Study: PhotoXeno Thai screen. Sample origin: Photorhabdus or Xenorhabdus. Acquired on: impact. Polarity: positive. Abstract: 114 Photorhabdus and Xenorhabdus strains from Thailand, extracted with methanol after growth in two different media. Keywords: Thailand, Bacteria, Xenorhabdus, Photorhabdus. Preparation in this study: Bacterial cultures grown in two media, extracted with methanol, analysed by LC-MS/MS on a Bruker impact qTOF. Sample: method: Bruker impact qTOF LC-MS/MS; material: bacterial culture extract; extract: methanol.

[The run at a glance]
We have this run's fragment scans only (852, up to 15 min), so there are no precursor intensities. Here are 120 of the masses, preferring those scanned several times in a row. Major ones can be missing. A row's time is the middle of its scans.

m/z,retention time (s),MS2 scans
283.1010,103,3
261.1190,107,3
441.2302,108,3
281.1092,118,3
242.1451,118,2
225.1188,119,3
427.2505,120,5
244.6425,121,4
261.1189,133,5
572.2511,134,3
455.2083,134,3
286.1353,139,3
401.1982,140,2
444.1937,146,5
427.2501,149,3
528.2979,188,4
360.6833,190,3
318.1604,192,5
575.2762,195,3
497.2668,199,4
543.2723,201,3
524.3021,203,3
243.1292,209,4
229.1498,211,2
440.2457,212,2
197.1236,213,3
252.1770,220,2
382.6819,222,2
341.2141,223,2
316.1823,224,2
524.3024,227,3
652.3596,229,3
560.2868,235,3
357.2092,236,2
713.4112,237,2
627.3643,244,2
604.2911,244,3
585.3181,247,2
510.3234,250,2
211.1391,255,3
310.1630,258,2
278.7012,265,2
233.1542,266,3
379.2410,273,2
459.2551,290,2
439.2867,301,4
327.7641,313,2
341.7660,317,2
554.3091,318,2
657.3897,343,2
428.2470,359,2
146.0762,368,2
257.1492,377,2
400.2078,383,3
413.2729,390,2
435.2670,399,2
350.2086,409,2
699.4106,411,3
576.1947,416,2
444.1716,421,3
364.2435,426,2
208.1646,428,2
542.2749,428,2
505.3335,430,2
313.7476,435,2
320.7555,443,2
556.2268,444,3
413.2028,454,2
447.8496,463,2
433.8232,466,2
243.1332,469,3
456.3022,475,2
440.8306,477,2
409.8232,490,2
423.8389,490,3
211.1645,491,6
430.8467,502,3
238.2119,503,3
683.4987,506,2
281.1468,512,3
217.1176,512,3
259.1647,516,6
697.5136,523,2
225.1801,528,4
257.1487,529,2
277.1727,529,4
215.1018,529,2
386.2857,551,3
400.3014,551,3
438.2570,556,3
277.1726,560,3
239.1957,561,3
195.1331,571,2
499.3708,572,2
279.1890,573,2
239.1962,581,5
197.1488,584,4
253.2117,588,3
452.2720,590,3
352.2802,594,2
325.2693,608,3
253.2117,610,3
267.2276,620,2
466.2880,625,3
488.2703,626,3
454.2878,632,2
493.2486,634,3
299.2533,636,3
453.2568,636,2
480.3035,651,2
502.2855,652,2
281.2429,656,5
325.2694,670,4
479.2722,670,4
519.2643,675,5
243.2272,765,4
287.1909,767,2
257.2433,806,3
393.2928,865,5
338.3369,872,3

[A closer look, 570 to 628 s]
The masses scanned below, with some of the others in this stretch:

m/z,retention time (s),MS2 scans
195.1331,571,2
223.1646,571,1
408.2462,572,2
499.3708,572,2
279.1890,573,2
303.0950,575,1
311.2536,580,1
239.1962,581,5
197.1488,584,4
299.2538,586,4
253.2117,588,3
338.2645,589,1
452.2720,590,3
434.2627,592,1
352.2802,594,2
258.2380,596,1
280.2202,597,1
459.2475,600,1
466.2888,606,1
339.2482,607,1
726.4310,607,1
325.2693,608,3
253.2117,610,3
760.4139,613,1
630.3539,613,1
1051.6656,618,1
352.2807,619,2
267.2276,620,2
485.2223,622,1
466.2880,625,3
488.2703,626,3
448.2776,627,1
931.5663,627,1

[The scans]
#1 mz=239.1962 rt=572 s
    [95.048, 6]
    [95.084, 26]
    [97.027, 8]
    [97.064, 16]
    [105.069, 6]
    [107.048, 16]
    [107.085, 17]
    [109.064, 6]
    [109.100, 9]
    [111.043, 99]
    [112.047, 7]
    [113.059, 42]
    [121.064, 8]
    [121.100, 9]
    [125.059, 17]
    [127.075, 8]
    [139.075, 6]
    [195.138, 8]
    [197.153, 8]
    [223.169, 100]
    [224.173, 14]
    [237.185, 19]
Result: Formula candidates: C15H27O2+ 0.25.

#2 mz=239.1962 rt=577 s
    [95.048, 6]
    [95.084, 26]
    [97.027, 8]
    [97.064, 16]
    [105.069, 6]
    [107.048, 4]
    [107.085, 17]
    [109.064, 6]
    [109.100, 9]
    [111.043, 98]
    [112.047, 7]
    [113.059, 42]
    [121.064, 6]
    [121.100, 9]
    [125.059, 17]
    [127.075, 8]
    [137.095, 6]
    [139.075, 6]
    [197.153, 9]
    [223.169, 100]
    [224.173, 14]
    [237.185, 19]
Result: Formula candidates: C15H27O2+ 0.22.

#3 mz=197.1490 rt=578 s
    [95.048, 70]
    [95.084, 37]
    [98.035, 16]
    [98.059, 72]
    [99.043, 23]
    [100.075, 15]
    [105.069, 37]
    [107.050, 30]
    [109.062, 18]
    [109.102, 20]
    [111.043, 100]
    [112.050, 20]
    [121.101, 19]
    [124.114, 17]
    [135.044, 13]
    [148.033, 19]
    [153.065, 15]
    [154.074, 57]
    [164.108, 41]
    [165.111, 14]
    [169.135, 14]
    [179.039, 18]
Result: No annotation.

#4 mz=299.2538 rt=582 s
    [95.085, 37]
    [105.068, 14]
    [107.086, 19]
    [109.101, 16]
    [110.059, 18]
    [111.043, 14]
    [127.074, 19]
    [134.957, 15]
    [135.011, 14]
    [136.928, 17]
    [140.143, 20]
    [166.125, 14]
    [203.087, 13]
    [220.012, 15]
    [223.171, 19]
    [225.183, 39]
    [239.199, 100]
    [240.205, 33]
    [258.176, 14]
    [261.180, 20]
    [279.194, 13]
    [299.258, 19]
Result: Best ion formula, uncertain: C18H35O3+. A better scan would help confirm this.

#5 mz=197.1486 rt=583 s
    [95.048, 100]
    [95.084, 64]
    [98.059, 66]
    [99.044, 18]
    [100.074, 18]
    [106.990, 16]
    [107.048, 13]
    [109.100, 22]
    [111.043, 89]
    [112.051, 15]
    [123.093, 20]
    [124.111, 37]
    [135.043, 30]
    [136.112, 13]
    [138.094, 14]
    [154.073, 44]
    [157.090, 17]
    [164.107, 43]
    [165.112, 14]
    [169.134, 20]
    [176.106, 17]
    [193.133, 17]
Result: No confident match or formula.

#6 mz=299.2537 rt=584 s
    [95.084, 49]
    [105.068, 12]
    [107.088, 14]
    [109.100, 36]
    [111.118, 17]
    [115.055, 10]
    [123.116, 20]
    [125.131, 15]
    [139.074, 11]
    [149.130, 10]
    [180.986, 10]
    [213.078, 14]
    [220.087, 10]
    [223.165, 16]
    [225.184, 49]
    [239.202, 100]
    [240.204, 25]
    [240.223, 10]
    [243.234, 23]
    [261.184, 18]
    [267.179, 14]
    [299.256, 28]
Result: Best ion formula, uncertain: C18H35O3+. A better scan would help confirm this.
Fragment ions: 95.084 = C7H11+; 105.068 = C8H9+; 109.100 = C8H13+; 111.118 = C8H15+; 123.116 = C9H15+; 125.131 = C9H17+; 139.074 = C8H11O2+; 149.130 = C11H17+; 225.184 = C14H25O2+; 239.202 = C15H27O2+; 299.256 = C18H35O3+ (precursor)

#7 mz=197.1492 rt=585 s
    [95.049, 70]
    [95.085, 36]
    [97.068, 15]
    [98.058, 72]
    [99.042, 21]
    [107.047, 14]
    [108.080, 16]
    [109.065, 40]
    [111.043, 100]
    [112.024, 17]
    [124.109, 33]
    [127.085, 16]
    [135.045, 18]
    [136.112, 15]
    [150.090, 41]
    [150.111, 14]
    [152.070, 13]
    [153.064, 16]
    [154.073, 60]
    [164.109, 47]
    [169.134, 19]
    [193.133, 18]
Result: By mass alone: 150.111 C6H16NO3+.

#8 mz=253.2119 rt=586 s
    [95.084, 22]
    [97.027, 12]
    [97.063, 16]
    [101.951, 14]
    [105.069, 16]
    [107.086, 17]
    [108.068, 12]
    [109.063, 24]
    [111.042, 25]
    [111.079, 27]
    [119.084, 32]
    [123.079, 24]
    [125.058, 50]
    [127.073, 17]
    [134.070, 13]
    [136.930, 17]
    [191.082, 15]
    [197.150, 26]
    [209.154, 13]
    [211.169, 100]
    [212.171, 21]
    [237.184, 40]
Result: Mass differences fit C4H8 to 197.150. Formula candidates: C16H29O2+ 0.28.

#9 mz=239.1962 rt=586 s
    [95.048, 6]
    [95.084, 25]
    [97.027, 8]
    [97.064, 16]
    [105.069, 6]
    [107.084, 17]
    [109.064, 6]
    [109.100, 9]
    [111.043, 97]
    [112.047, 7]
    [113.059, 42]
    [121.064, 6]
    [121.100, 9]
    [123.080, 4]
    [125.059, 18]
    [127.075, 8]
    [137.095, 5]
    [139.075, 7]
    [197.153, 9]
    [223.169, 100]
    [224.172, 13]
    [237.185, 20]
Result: Formula candidates: C15H27O2+ 0.25.

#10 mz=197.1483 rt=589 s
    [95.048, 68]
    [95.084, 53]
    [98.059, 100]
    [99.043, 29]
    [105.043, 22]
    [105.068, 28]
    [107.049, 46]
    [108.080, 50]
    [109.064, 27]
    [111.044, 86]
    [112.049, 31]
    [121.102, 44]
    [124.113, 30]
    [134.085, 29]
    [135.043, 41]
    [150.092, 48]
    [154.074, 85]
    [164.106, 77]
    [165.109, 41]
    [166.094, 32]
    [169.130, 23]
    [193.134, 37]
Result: No confident match or formula.

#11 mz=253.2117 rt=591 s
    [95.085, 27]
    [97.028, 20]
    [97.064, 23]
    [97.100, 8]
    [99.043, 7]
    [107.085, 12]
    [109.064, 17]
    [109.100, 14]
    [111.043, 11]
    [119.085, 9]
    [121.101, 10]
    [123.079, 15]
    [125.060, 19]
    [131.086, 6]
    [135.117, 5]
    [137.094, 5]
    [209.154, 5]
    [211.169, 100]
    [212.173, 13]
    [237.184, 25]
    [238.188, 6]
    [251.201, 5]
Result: Formula candidates: C16H29O2+ 0.25.

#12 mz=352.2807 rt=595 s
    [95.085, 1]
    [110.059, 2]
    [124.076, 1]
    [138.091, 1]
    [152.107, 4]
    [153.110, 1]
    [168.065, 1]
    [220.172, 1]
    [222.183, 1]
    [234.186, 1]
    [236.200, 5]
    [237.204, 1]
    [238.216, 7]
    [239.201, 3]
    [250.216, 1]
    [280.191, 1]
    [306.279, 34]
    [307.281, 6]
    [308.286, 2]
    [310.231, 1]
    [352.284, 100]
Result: C21H38NO3+; most likely C21H37NO3 as [M+H]+. No structure assigned.
Fragment ions: 95.085 = C7H11+; 110.059 = C6H8NO+; 152.107 = C9H14NO+; 236.200 = C15H26NO+; 238.216 = C15H28NO+; 239.201 = C15H27O2+; 306.279 = C20H36NO+; 352.284 = C21H38NO3+ (precursor)

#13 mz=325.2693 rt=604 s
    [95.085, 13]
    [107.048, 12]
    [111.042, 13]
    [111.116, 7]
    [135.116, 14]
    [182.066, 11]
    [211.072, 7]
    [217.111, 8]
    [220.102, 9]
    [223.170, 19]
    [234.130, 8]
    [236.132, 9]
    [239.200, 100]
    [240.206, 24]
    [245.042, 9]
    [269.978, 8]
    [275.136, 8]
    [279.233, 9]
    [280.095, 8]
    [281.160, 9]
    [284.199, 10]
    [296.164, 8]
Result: By mass alone: 111.116 C8H15+. Formula candidates: C20H37O3+ 0.37.

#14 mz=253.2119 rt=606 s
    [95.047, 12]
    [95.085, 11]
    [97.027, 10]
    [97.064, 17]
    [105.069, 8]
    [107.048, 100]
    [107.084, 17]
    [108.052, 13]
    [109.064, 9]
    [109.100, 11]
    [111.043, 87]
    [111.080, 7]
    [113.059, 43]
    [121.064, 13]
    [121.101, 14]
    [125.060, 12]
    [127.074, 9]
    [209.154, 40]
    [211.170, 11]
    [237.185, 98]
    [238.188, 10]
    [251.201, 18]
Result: C16H29O2+; most likely C16H28O2 as [M+H]+. No structure assigned.
Fragment ions: 95.047 = C6H7O+; 95.085 = C7H11+; 97.027 = C5H5O2+; 97.064 = C6H9O+; 105.069 = C8H9+; 107.048 = C7H7O+; 107.084 = C8H11+; 109.064 = C7H9O+; 109.100 = C8H13+; 111.043 = C6H7O2+; 111.080 = C7H11O+; 113.059 = C6H9O2+; 121.064 = C8H9O+; 121.101 = C9H13+; 125.060 = C7H9O2+; 127.074 = C7H11O2+; 209.154 = C13H21O2+; 211.170 = C13H23O2+; 237.185 = C15H25O2+

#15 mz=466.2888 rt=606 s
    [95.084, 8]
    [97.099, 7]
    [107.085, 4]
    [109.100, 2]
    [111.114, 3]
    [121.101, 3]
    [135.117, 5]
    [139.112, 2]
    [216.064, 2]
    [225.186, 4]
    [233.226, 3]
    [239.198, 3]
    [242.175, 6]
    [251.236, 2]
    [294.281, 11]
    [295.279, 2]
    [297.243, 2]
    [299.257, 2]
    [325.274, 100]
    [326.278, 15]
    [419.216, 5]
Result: Lipid: LPE 17:1 (C22H44NO7P, [M+H]+).
Fragment ions: 95.084 = C7H11+; 97.099 = C7H13+; 135.117 = C10H15+; 225.186 = C14H25O2+; 242.175 = C13H24NO3+; 294.281 = C19H36NO+; 325.274 = C20H37O3+

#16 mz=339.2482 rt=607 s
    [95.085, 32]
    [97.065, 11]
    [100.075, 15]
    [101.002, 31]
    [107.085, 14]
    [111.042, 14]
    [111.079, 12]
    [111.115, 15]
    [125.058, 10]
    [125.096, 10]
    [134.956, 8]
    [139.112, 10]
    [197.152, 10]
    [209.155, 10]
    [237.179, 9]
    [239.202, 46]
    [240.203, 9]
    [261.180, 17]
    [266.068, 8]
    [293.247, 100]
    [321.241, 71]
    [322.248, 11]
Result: Best ion formula, uncertain: C20H35O4+.
Fragment ions: 95.085 = C7H11+; 97.065 = C6H9O+; 107.085 = C8H11+; 111.042 = C6H7O2+; 111.079 = C7H11O+; 111.115 = C8H15+; 125.058 = C7H9O2+; 125.096 = C8H13O+; 139.112 = C9H15O+; 197.152 = C12H21O2+; 293.247 = C19H33O2+; 321.241 = C20H33O3+

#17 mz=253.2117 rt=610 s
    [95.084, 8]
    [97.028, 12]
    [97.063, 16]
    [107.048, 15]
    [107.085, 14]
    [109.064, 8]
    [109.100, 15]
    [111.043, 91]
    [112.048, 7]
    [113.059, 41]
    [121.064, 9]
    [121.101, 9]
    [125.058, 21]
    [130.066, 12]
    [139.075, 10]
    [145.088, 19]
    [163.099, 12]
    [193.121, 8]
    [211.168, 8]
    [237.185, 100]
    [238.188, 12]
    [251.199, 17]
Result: Best ion formula, uncertain: C16H29O2+. A better scan would help confirm this.
Fragment ions: 95.084 = C7H11+; 97.028 = C5H5O2+; 97.063 = C6H9O+; 107.048 = C7H7O+; 107.085 = C8H11+; 109.064 = C7H9O+; 109.100 = C8H13+; 111.043 = C6H7O2+; 113.059 = C6H9O2+; 121.064 = C8H9O+; 121.101 = C9H13+; 125.058 = C7H9O2+; 139.075 = C8H11O2+; 211.168 = C13H23O2+; 237.185 = C15H25O2+

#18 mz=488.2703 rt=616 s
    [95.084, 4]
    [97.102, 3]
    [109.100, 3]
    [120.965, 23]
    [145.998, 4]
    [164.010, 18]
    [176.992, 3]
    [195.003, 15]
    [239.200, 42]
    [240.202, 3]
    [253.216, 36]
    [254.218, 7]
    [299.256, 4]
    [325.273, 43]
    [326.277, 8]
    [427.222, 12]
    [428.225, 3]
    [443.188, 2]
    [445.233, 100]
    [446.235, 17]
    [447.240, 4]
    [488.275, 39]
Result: C22H44NNaO7P+; most likely C22H44NO7P as [M+Na]+. No structure assigned. Class: Glycerophospholipids.
Fragment ions: 239.200 = C15H27O2+; 253.216 = C16H29O2+; 299.256 = C18H35O3+; 325.273 = C20H37O3+; 427.222 = C20H37NaO6P+; 445.233 = C20H39NaO7P+; 488.275 = C22H44NNaO7P+ (precursor)

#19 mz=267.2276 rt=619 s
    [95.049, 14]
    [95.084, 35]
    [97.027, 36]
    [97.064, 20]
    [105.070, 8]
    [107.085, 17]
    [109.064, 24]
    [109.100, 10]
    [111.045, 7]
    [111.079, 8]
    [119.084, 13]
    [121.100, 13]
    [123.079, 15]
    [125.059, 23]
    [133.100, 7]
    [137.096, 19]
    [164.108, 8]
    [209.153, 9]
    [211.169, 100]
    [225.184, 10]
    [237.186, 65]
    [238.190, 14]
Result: Formula candidates: C17H31O2+ 0.36.

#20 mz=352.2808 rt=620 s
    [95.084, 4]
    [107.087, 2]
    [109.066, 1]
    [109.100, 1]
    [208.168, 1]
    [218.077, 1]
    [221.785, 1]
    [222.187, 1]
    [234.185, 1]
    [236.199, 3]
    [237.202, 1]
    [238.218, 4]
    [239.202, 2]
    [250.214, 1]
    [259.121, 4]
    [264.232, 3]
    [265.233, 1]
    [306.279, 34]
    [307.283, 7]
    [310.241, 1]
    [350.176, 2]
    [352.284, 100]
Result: C21H38NO3+; most likely C21H37NO3 as [M+H]+. No structure assigned.
Fragment ions: 95.084 = C7H11+; 109.066 = C7H9O+; 109.100 = C8H13+; 208.168 = C13H22NO+; 234.185 = C15H24NO+; 236.199 = C15H26NO+; 239.202 = C15H27O2+; 250.214 = C16H28NO+; 264.232 = C17H30NO+; 306.279 = C20H36NO+; 352.284 = C21H38NO3+ (precursor)

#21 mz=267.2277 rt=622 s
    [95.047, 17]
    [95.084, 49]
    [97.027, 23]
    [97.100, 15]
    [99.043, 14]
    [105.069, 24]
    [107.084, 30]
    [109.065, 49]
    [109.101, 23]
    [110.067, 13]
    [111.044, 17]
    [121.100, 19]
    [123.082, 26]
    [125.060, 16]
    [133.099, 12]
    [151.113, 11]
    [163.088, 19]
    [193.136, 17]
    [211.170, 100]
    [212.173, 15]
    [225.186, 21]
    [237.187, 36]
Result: Formula candidates: C17H31O2+ 0.68. Under C17H31O2+: fragment formulas: 225.186 C14H25O2+, 211.170 C13H23O2+, 133.099 C10H13+, 125.060 C7H9O2+, 121.100 C9H13+, 111.044 C6H7O2+, 109.101 C8H13+, 109.065 C7H9O+, 107.084 C8H11+, 105.069 C8H9+, 99.043 C5H7O2+, 97.100 C7H13+, 97.027 C5H5O2+, 95.084 C7H11+, 95.047 C6H7O+.

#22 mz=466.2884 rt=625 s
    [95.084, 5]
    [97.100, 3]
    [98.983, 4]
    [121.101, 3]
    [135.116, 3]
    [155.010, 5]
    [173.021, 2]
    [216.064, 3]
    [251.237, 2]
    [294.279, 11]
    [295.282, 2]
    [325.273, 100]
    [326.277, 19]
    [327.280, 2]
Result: Comes out with scan 18, and together they fit one molecule, C22H44NO7P, as [M+Na]+ there and [M+H]+ here. Level 3: LPE 17:1 | C22H44NO7P | [M+H]+.
Fragment ions: 95.084 = C7H11+; 294.279 = C19H36NO+; 325.273 = C20H37O3+

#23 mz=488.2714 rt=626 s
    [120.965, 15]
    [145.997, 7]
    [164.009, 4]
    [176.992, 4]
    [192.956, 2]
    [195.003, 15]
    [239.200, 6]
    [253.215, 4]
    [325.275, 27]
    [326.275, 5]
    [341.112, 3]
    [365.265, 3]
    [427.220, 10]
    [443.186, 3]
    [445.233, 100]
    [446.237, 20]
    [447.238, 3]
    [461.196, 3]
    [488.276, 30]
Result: Appears at about the same time as scan 22, and together they fit one molecule, C22H44NO7P, as [M+H]+ there and [M+Na]+ here. So this ion is probably C22H44NNaO7P+.
Fragment ions: 145.997 = C2H6NNaO3P+; 239.200 = C15H27O2+; 325.275 = C20H37O3+; 427.220 = C20H37NaO6P+; 445.233 = C20H39NaO7P+; 488.276 = C22H44NNaO7P+ (precursor)

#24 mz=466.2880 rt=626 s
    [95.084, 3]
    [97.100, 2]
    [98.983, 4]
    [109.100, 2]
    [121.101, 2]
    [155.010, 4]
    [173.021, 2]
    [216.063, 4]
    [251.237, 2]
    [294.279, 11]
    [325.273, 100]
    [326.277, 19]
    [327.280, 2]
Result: Elutes with scan 18, and the two masses fit one molecule, C22H44NO7P, as [M+Na]+ there and [M+H]+ here. Lipid: LPE 17:1 (C22H44NO7P, [M+H]+).
Fragment ions: 294.279 = C19H36NO+; 325.273 = C20H37O3+

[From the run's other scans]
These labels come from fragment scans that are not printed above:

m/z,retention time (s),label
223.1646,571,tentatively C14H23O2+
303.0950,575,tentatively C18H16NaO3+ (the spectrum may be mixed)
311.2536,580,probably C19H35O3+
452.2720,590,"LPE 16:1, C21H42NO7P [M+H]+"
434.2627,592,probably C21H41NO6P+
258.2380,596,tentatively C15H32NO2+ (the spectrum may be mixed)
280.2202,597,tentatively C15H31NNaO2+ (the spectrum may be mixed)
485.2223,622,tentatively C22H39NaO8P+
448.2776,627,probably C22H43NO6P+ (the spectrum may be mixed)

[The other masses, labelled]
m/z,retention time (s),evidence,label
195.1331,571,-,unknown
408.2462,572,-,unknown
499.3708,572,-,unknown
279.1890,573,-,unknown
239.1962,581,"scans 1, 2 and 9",unknown
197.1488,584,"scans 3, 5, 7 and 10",unknown
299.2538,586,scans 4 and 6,tentatively C18H35O3+
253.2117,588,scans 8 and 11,unknown
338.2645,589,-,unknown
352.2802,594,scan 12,probably C21H37NO3 [M+H]+
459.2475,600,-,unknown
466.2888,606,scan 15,"LPE 17:1, C22H44NO7P [M+H]+"
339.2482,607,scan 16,tentatively C20H35O4+
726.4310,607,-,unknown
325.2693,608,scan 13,unknown
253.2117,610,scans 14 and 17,probably C16H28O2 [M+H]+
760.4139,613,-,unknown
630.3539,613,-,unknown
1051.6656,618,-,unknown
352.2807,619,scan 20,probably C21H37NO3 [M+H]+
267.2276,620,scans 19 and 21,unknown
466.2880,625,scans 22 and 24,"LPE 17:1, C22H44NO7P [M+H]+"
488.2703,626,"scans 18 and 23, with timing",probably [M+Na]+ of the molecule that gives 466.2880 (LPE 17:1)
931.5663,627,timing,probably [2M+H]+ of the molecule that gives 466.2880 (LPE 17:1)

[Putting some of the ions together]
- At 625 s, 3 masses probably come from one molecule, LPE 17:1 (C22H44NO7P): 466.2880 [M+H]+, 488.2703 [M+Na]+ and 931.5663 [2M+H]+.